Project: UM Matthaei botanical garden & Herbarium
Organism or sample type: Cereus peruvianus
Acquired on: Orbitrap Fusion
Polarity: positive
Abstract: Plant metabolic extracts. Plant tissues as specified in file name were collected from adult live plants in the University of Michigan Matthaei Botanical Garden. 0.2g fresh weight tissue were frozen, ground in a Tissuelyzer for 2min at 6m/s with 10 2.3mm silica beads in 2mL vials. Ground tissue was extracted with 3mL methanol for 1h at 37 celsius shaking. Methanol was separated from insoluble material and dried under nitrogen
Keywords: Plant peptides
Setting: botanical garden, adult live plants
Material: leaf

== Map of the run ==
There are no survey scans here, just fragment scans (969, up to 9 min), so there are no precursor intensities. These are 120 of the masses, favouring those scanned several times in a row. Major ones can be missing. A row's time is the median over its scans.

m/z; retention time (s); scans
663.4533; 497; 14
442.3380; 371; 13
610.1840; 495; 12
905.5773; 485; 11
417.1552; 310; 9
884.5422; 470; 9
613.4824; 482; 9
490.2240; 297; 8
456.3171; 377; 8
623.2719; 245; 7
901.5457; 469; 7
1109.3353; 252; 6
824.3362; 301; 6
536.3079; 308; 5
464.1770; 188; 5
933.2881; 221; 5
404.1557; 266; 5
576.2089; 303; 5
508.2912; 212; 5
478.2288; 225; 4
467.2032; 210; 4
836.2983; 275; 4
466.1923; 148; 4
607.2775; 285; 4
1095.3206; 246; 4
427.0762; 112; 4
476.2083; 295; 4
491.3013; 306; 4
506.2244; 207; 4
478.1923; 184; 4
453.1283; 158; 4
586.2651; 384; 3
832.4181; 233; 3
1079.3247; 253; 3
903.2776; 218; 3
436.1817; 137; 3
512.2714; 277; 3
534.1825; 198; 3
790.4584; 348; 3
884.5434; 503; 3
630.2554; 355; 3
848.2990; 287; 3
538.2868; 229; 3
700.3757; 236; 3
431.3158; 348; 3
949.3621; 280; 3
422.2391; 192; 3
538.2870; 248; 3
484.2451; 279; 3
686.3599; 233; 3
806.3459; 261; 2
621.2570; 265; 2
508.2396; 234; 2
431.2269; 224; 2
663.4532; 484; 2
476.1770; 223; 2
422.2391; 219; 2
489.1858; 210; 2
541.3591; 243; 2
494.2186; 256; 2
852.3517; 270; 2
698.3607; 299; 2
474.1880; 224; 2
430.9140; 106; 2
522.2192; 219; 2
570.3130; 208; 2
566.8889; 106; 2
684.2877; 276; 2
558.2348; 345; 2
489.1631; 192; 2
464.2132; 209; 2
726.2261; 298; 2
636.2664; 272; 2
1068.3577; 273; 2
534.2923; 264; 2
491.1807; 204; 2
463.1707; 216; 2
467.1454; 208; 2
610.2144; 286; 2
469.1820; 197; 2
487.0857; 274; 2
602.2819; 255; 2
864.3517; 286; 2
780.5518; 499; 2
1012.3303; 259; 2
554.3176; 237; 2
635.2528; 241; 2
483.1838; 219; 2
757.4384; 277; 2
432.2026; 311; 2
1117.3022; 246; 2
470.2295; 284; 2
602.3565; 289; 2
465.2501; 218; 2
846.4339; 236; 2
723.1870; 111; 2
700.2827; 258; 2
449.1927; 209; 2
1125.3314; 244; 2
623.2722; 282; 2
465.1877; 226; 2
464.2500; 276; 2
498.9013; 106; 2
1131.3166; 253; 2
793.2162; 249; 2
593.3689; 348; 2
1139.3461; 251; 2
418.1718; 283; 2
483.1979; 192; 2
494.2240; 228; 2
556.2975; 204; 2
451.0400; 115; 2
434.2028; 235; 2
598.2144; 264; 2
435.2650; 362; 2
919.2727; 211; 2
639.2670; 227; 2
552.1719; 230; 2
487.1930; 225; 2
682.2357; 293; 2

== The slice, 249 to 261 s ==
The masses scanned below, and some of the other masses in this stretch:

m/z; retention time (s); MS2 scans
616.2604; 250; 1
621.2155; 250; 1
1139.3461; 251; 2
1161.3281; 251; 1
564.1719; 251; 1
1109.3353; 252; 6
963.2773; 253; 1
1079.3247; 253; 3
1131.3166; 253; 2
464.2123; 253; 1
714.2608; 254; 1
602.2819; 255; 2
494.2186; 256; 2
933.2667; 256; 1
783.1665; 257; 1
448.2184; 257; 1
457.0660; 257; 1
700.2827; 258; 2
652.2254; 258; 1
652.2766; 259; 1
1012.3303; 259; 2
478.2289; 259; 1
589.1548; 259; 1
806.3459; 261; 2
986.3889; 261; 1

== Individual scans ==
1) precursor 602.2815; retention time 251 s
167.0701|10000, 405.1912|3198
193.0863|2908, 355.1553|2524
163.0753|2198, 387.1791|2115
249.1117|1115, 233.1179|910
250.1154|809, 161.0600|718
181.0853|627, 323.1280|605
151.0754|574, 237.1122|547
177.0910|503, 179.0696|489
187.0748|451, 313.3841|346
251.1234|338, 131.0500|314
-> Tentatively COc1cc(CC(CO)C(COC2OC(CO)C(O)C(O)C2O)Cc2cc(OC)c(O)c(OC)c2)cc(OC)c1O or a related isomer (C28H40O13, [M+NH4]+). Class: Lignan glycosides.
Chance of each structure for C28H40O13 [M+NH4]+:
  COc1cc(CC(CO)C(COC2OC(CO)C(O)C(O)C2O)Cc2cc(OC)c(O)c(OC)c2)cc(OC)c1O 0.23
  COCC(Cc1cc(OC)c(O)c(OC)c1)C(COC1OC(CO)C(O)C(O)C1O)Cc1cc(O)c(O)c(OC)c1 0.04
  COc1cc(CC(CO)C(CO)Cc2cc(OC)c(OC3OC(CO)C(O)C(O)C3O)c(OC)c2)cc(OC)c1O 0.03
  something else 0.70
Peak assignments:
  m/z 405.1912 C22H29O7+
  m/z 323.1280 C20H19O4+
  m/z 249.1117 C14H17O4+
  m/z 237.1122 C13H17O4+
  m/z 233.1179 C14H17O3+
  m/z 193.0863 C11H13O3+
  m/z 187.0748 C12H11O2+
  m/z 181.0853 C10H13O3+
  m/z 179.0696 C10H11O3+
  m/z 177.0910 C11H13O2+
  m/z 167.0701 C9H11O3+
  m/z 163.0753 C10H11O2+
  m/z 161.0600 C10H9O2+
  m/z 151.0754 C9H11O2+

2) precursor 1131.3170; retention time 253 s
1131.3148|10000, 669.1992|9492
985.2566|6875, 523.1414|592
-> Ion C50H60NaO28+, likely [M+Na]+ of C50H60O28; structure open. Class: Flavonoids. Another ion of the same compound would help confirm this.
Peak assignments:
  m/z 1131.3148 C50H60NaO28+ precursor
  m/z 985.2566 C44H50NaO24+

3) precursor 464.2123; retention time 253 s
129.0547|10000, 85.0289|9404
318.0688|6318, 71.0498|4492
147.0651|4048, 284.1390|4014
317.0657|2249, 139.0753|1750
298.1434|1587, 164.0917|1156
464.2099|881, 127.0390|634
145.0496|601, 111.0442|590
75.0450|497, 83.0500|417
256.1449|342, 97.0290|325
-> Ion C20H34NO11+, likely [M+NH4]+ of C20H30O11; structure open.
Chance of each structure for C20H30O11 [M+NH4]+:
  crosatoside B, CC1OC(OC2C(OCCc3ccc(O)cc3)OC(CO)C(O)C2O)C(O)C(O)C1O 0.08
  CC1OC(OCC2OC(Oc3ccc(CCO)cc3)C(O)C(O)C2O)C(O)C(O)C1O 0.07
  CC1OC(OCC2OC(OCCc3ccc(O)cc3)C(O)C(O)C2O)C(O)C(O)C1O 0.05
  something else 0.80
Peak assignments:
  m/z 464.2099 C20H34NO11+ precursor
  m/z 298.1434 C18H20NO3+
  m/z 164.0917 C6H14NO4+
  m/z 147.0651 C6H11O4+
  m/z 145.0496 C6H9O4+
  m/z 139.0753 C8H11O2+
  m/z 129.0547 C6H9O3+
  m/z 127.0390 C6H7O3+
  m/z 111.0442 C6H7O2+
  m/z 85.0289 C4H5O2+
  m/z 83.0500 C5H7O+
  m/z 75.0450 C3H7O2+
  m/z 71.0498 C4H7O+

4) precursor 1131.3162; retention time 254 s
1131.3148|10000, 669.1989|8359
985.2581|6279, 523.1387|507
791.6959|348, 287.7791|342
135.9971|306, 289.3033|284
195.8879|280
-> Ion C50H60NaO28+, likely [M+Na]+ of C50H60O28; structure open. Class: Flavonoids. Another ion of the same compound would help confirm this.
Peak assignments:
  m/z 1131.3148 C50H60NaO28+ precursor
  m/z 985.2581 C44H50NaO24+

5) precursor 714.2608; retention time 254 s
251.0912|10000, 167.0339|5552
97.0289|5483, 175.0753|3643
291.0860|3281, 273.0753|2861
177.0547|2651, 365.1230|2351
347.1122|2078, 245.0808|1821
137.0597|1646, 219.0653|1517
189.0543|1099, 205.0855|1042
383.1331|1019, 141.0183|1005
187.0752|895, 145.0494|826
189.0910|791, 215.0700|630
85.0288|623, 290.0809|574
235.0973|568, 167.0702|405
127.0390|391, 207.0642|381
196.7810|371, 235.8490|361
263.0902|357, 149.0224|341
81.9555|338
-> Tentative composition C32H44NO17+.
Peak assignments:
  m/z 383.1331 C18H23O9+
  m/z 365.1230 C18H21O8+
  m/z 347.1122 C18H19O7+
  m/z 291.0860 C15H15O6+
  m/z 290.0809 C18H12NO3+
  m/z 273.0753 C15H13O5+
  m/z 251.0912 C13H15O5+
  m/z 245.0808 C14H13O4+
  m/z 235.0973 C13H15O4+
  m/z 219.0653 C12H11O4+
  m/z 215.0700 C13H11O3+
  m/z 205.0855 C12H13O3+
  m/z 189.0910 C12H13O2+
  m/z 189.0543 C11H9O3+
  m/z 187.0752 C12H11O2+
  m/z 177.0547 C10H9O3+
  m/z 175.0753 C11H11O2+
  m/z 167.0702 C9H11O3+
  m/z 167.0339 C8H7O4+
  m/z 145.0494 C6H9O4+
  m/z 141.0183 C6H5O4+
  m/z 137.0597 C8H9O2+
  m/z 97.0289 C5H5O2+
  m/z 85.0288 C4H5O2+

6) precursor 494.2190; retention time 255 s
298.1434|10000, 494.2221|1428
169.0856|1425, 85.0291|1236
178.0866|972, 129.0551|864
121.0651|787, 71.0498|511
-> Formula candidates: C28H32NO7+, score 0.21. Small ions: 129.0551 C6H9O3+, 121.0651 C8H9O+, 85.0291 C4H5O2+, 71.0498 C4H7O+.

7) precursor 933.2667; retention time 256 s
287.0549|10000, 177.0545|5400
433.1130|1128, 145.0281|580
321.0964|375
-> The ion is C43H49O23+. Class: Flavonoids.
Peak assignments:
  m/z 433.1130 C21H21O10+
  m/z 287.0549 C15H11O6+
  m/z 177.0545 C10H9O3+
  m/z 145.0281 C9H5O2+

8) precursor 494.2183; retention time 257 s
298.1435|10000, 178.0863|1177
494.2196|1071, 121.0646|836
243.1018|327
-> Formula candidates: C28H32NO7+, score 0.69; C23H37NNaO7S+, score 0.12. If C28H32NO7+: fragment formulas: 298.1435 C18H20NO3+, 178.0863 C10H12NO2+, 121.0646 C8H9O+.

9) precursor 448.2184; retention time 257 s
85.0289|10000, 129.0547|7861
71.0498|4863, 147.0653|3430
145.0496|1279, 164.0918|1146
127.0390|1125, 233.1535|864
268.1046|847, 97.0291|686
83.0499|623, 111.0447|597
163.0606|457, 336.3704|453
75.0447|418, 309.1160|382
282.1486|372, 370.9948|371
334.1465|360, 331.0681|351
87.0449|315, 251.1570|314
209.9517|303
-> Tentatively CC1OC(OC2C(O)C(CO)OC(OCCc3ccccc3)C2O)C(O)C(O)C1O or a related isomer (C20H30O10, [M+NH4]+). Class: Organooxygen compounds.
Peak assignments:
  m/z 233.1535 C15H21O2+
  m/z 164.0918 C6H14NO4+
  m/z 163.0606 C6H11O5+
  m/z 147.0653 C6H11O4+
  m/z 145.0496 C6H9O4+
  m/z 129.0547 C6H9O3+
  m/z 127.0390 C6H7O3+
  m/z 111.0447 C6H7O2+
  m/z 97.0291 C5H5O2+
  m/z 85.0289 C4H5O2+
  m/z 83.0499 C5H7O+
  m/z 75.0447 C3H7O2+
  m/z 71.0498 C4H7O+

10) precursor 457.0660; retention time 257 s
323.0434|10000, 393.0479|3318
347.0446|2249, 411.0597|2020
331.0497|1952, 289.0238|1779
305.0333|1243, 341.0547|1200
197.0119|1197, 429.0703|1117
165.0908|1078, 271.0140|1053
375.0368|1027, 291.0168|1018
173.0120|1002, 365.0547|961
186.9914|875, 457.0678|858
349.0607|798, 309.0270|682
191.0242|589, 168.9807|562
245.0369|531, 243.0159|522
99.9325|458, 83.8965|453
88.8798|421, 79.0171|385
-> Reads as metal adduct ion.

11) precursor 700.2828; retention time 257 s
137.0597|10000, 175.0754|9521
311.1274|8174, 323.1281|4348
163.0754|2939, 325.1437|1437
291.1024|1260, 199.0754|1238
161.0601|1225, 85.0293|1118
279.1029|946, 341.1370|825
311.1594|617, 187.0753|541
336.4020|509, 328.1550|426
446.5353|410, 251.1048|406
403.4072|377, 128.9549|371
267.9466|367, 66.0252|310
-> Tentatively COc1cc(C2Oc3c(OC)cc(C=CCOC4OC(CO)C(O)C(O)C4O)cc3C2CO)ccc1OC1OC(CO)C(O)C(O)C1O or a related isomer (C32H42O16, [M+NH4]+). Class: 2-arylbenzofuran flavonoids.
Peak assignments:
  m/z 341.1370 C20H21O5+
  m/z 328.1550 C19H22NO4+
  m/z 325.1437 C20H21O4+
  m/z 323.1281 C20H19O4+
  m/z 311.1274 C19H19O4+
  m/z 291.1024 C19H15O3+
  m/z 279.1029 C18H15O3+
  m/z 199.0754 C13H11O2+
  m/z 187.0753 C12H11O2+
  m/z 175.0754 C11H11O2+
  m/z 163.0754 C10H11O2+
  m/z 161.0601 C10H9O2+
  m/z 137.0597 C8H9O2+
  m/z 85.0293 C4H5O2+

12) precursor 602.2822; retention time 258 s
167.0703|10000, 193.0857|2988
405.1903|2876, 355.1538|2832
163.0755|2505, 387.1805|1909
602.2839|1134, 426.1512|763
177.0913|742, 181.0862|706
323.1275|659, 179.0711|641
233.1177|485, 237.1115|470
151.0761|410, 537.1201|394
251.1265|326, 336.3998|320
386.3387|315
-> Tentatively COc1cc(CC(CO)C(COC2OC(CO)C(O)C(O)C2O)Cc2cc(OC)c(O)c(OC)c2)cc(OC)c1O or a related isomer (C28H40O13, [M+NH4]+). Class: Lignan glycosides.
Chance of each structure for C28H40O13 [M+NH4]+:
  COc1cc(CC(CO)C(COC2OC(CO)C(O)C(O)C2O)Cc2cc(OC)c(O)c(OC)c2)cc(OC)c1O 0.23
  COCC(Cc1cc(OC)c(O)c(OC)c1)C(COC1OC(CO)C(O)C(O)C1O)Cc1cc(O)c(O)c(OC)c1 0.04
  COc1cc(CC(CO)C(CO)Cc2cc(OC)c(OC3OC(CO)C(O)C(O)C3O)c(OC)c2)cc(OC)c1O 0.03
  something else 0.70
Peak assignments:
  m/z 602.2839 C28H44NO13+ precursor
  m/z 405.1903 C22H29O7+
  m/z 323.1275 C20H19O4+
  m/z 237.1115 C13H17O4+
  m/z 233.1177 C14H17O3+
  m/z 193.0857 C11H13O3+
  m/z 181.0862 C10H13O3+
  m/z 179.0711 C10H11O3+
  m/z 177.0913 C11H13O2+
  m/z 167.0703 C9H11O3+
  m/z 163.0755 C10H11O2+
  m/z 151.0761 C9H11O2+

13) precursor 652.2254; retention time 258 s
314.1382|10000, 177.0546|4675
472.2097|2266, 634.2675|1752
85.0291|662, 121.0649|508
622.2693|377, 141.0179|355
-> Tentative composition C30H38NO15+.
Peak assignments:
  m/z 472.2097 C26H32O8+•
  m/z 314.1382 C18H20NO4+
  m/z 177.0546 C10H9O3+
  m/z 121.0649 C8H9O+
  m/z 85.0291 C4H5O2+

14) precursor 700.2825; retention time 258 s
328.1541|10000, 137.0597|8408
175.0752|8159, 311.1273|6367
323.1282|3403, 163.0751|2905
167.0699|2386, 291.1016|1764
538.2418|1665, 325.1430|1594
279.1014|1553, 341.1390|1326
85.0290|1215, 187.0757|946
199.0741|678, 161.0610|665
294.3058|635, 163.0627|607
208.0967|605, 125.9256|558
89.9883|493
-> The ion is C32H46NO16+. Class: 2-arylbenzofuran flavonoids.
Peak assignments:
  m/z 341.1390 C20H21O5+
  m/z 328.1541 C19H22NO4+
  m/z 325.1430 C20H21O4+
  m/z 323.1282 C20H19O4+
  m/z 311.1273 C19H19O4+
  m/z 291.1016 C19H15O3+
  m/z 279.1014 C18H15O3+
  m/z 208.0967 C11H14NO3+
  m/z 187.0757 C12H11O2+
  m/z 175.0752 C11H11O2+
  m/z 167.0699 C9H11O3+
  m/z 163.0751 C10H11O2+
  m/z 137.0597 C8H9O2+
  m/z 85.0290 C4H5O2+

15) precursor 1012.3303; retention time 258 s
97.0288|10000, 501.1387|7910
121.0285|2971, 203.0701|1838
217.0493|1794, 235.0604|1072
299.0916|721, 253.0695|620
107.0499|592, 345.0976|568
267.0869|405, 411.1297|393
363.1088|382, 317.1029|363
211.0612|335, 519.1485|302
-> Small ions: 107.0499 C7H7O+, 97.0288 C5H5O2+.

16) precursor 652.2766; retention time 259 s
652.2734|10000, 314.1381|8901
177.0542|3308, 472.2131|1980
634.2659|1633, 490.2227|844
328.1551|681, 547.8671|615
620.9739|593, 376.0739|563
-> Formula candidates: C35H42NO11+, score 0.64. If C35H42NO11+: fragments: 634.2659 C35H40NO10+, 490.2227 C29H32NO6+, 472.2131 C29H30NO5+, 328.1551 C19H22NO4+, 314.1381 C18H20NO4+, 177.0542 C10H9O3+. Neutral losses: H2O to 634.2659, C6H12O6 to 472.2131.

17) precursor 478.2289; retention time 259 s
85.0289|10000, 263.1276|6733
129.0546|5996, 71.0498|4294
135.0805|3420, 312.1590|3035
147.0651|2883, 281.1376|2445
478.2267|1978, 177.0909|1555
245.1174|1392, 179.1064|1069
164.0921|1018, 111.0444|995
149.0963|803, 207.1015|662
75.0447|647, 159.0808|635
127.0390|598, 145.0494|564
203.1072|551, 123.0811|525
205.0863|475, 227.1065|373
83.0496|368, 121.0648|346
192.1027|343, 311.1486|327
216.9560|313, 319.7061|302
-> The ion is C21H36NO11+. Class: Organooxygen compounds.
Peak assignments:
  m/z 478.2267 C21H36NO11+ precursor
  m/z 312.1590 C19H22NO3+
  m/z 281.1376 C15H21O5+
  m/z 245.1174 C15H17O3+
  m/z 207.1015 C12H15O3+
  m/z 205.0863 C12H13O3+
  m/z 203.1072 C13H15O2+
  m/z 179.1064 C11H15O2+
  m/z 177.0909 C11H13O2+
  m/z 164.0921 C6H14NO4+
  m/z 159.0808 C11H11O+
  m/z 149.0963 C10H13O+
  m/z 147.0651 C6H11O4+
  m/z 145.0494 C6H9O4+
  m/z 135.0805 C9H11O+
  m/z 129.0546 C6H9O3+
  m/z 127.0390 C6H7O3+
  m/z 123.0811 C8H11O+
  m/z 111.0444 C6H7O2+
  m/z 85.0289 C4H5O2+
  m/z 75.0447 C3H7O2+
  m/z 71.0498 C4H7O+

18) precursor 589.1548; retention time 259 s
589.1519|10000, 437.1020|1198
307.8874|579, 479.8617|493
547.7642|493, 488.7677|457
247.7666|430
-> Tentative composition C26H30NaO14+. A better scan would help confirm this.

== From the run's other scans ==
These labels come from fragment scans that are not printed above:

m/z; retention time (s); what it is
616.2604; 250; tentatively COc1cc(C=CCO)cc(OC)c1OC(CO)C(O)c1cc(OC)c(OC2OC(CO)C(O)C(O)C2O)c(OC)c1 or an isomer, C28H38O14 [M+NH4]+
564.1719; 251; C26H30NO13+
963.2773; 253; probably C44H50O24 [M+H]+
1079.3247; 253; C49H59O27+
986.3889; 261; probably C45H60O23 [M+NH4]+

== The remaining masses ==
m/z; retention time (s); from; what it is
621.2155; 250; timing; probably [M+Na]+ of the molecule that gives 616.2604 (C28H38O14)
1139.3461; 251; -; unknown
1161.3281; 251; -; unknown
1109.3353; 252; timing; probably [M+H]+ of the molecule that gives 1131.3166 (C50H60O28)
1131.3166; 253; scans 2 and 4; probably C50H60O28 [M+Na]+
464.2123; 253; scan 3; probably C20H30O11 [M+NH4]+
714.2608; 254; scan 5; tentatively C32H44NO17+
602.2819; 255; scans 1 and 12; tentatively COc1cc(CC(CO)C(COC2OC(CO)C(O)C(O)C2O)Cc2cc(OC)c(O)c(OC)c2)cc(OC)c1O or an isomer, C28H40O13 [M+NH4]+
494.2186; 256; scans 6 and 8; unknown
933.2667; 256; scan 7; C43H49O23+
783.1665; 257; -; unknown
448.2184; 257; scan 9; tentatively CC1OC(OC2C(O)C(CO)OC(OCCc3ccccc3)C2O)C(O)C(O)C1O or an isomer, C20H30O10 [M+NH4]+
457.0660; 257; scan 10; probably a metal adduct ion
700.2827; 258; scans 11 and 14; tentatively COc1cc(C2Oc3c(OC)cc(C=CCOC4OC(CO)C(O)C(O)C4O)cc3C2CO)ccc1OC1OC(CO)C(O)C(O)C1O or an isomer, C32H42O16 [M+NH4]+
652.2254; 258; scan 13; tentatively C30H38NO15+
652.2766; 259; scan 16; unknown
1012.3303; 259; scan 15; unknown
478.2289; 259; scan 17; C21H36NO11+
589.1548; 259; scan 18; tentatively C26H30NaO14+
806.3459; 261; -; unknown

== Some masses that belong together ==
- At 250 s, 2 masses probably come from one molecule, tentatively COc1cc(C=CCO)cc(OC)c1OC(CO)C(O)c1cc(OC)c(OC2OC(CO)C(O)C(O)C2O)c(OC)c1 or an isomer (C28H38O14): 616.2604 [M+NH4]+ and 621.2155 [M+Na]+.
- At 253 s, 2 masses probably come from one molecule, C50H60O28: 1131.3166 [M+Na]+ and 1109.3353 [M+H]+.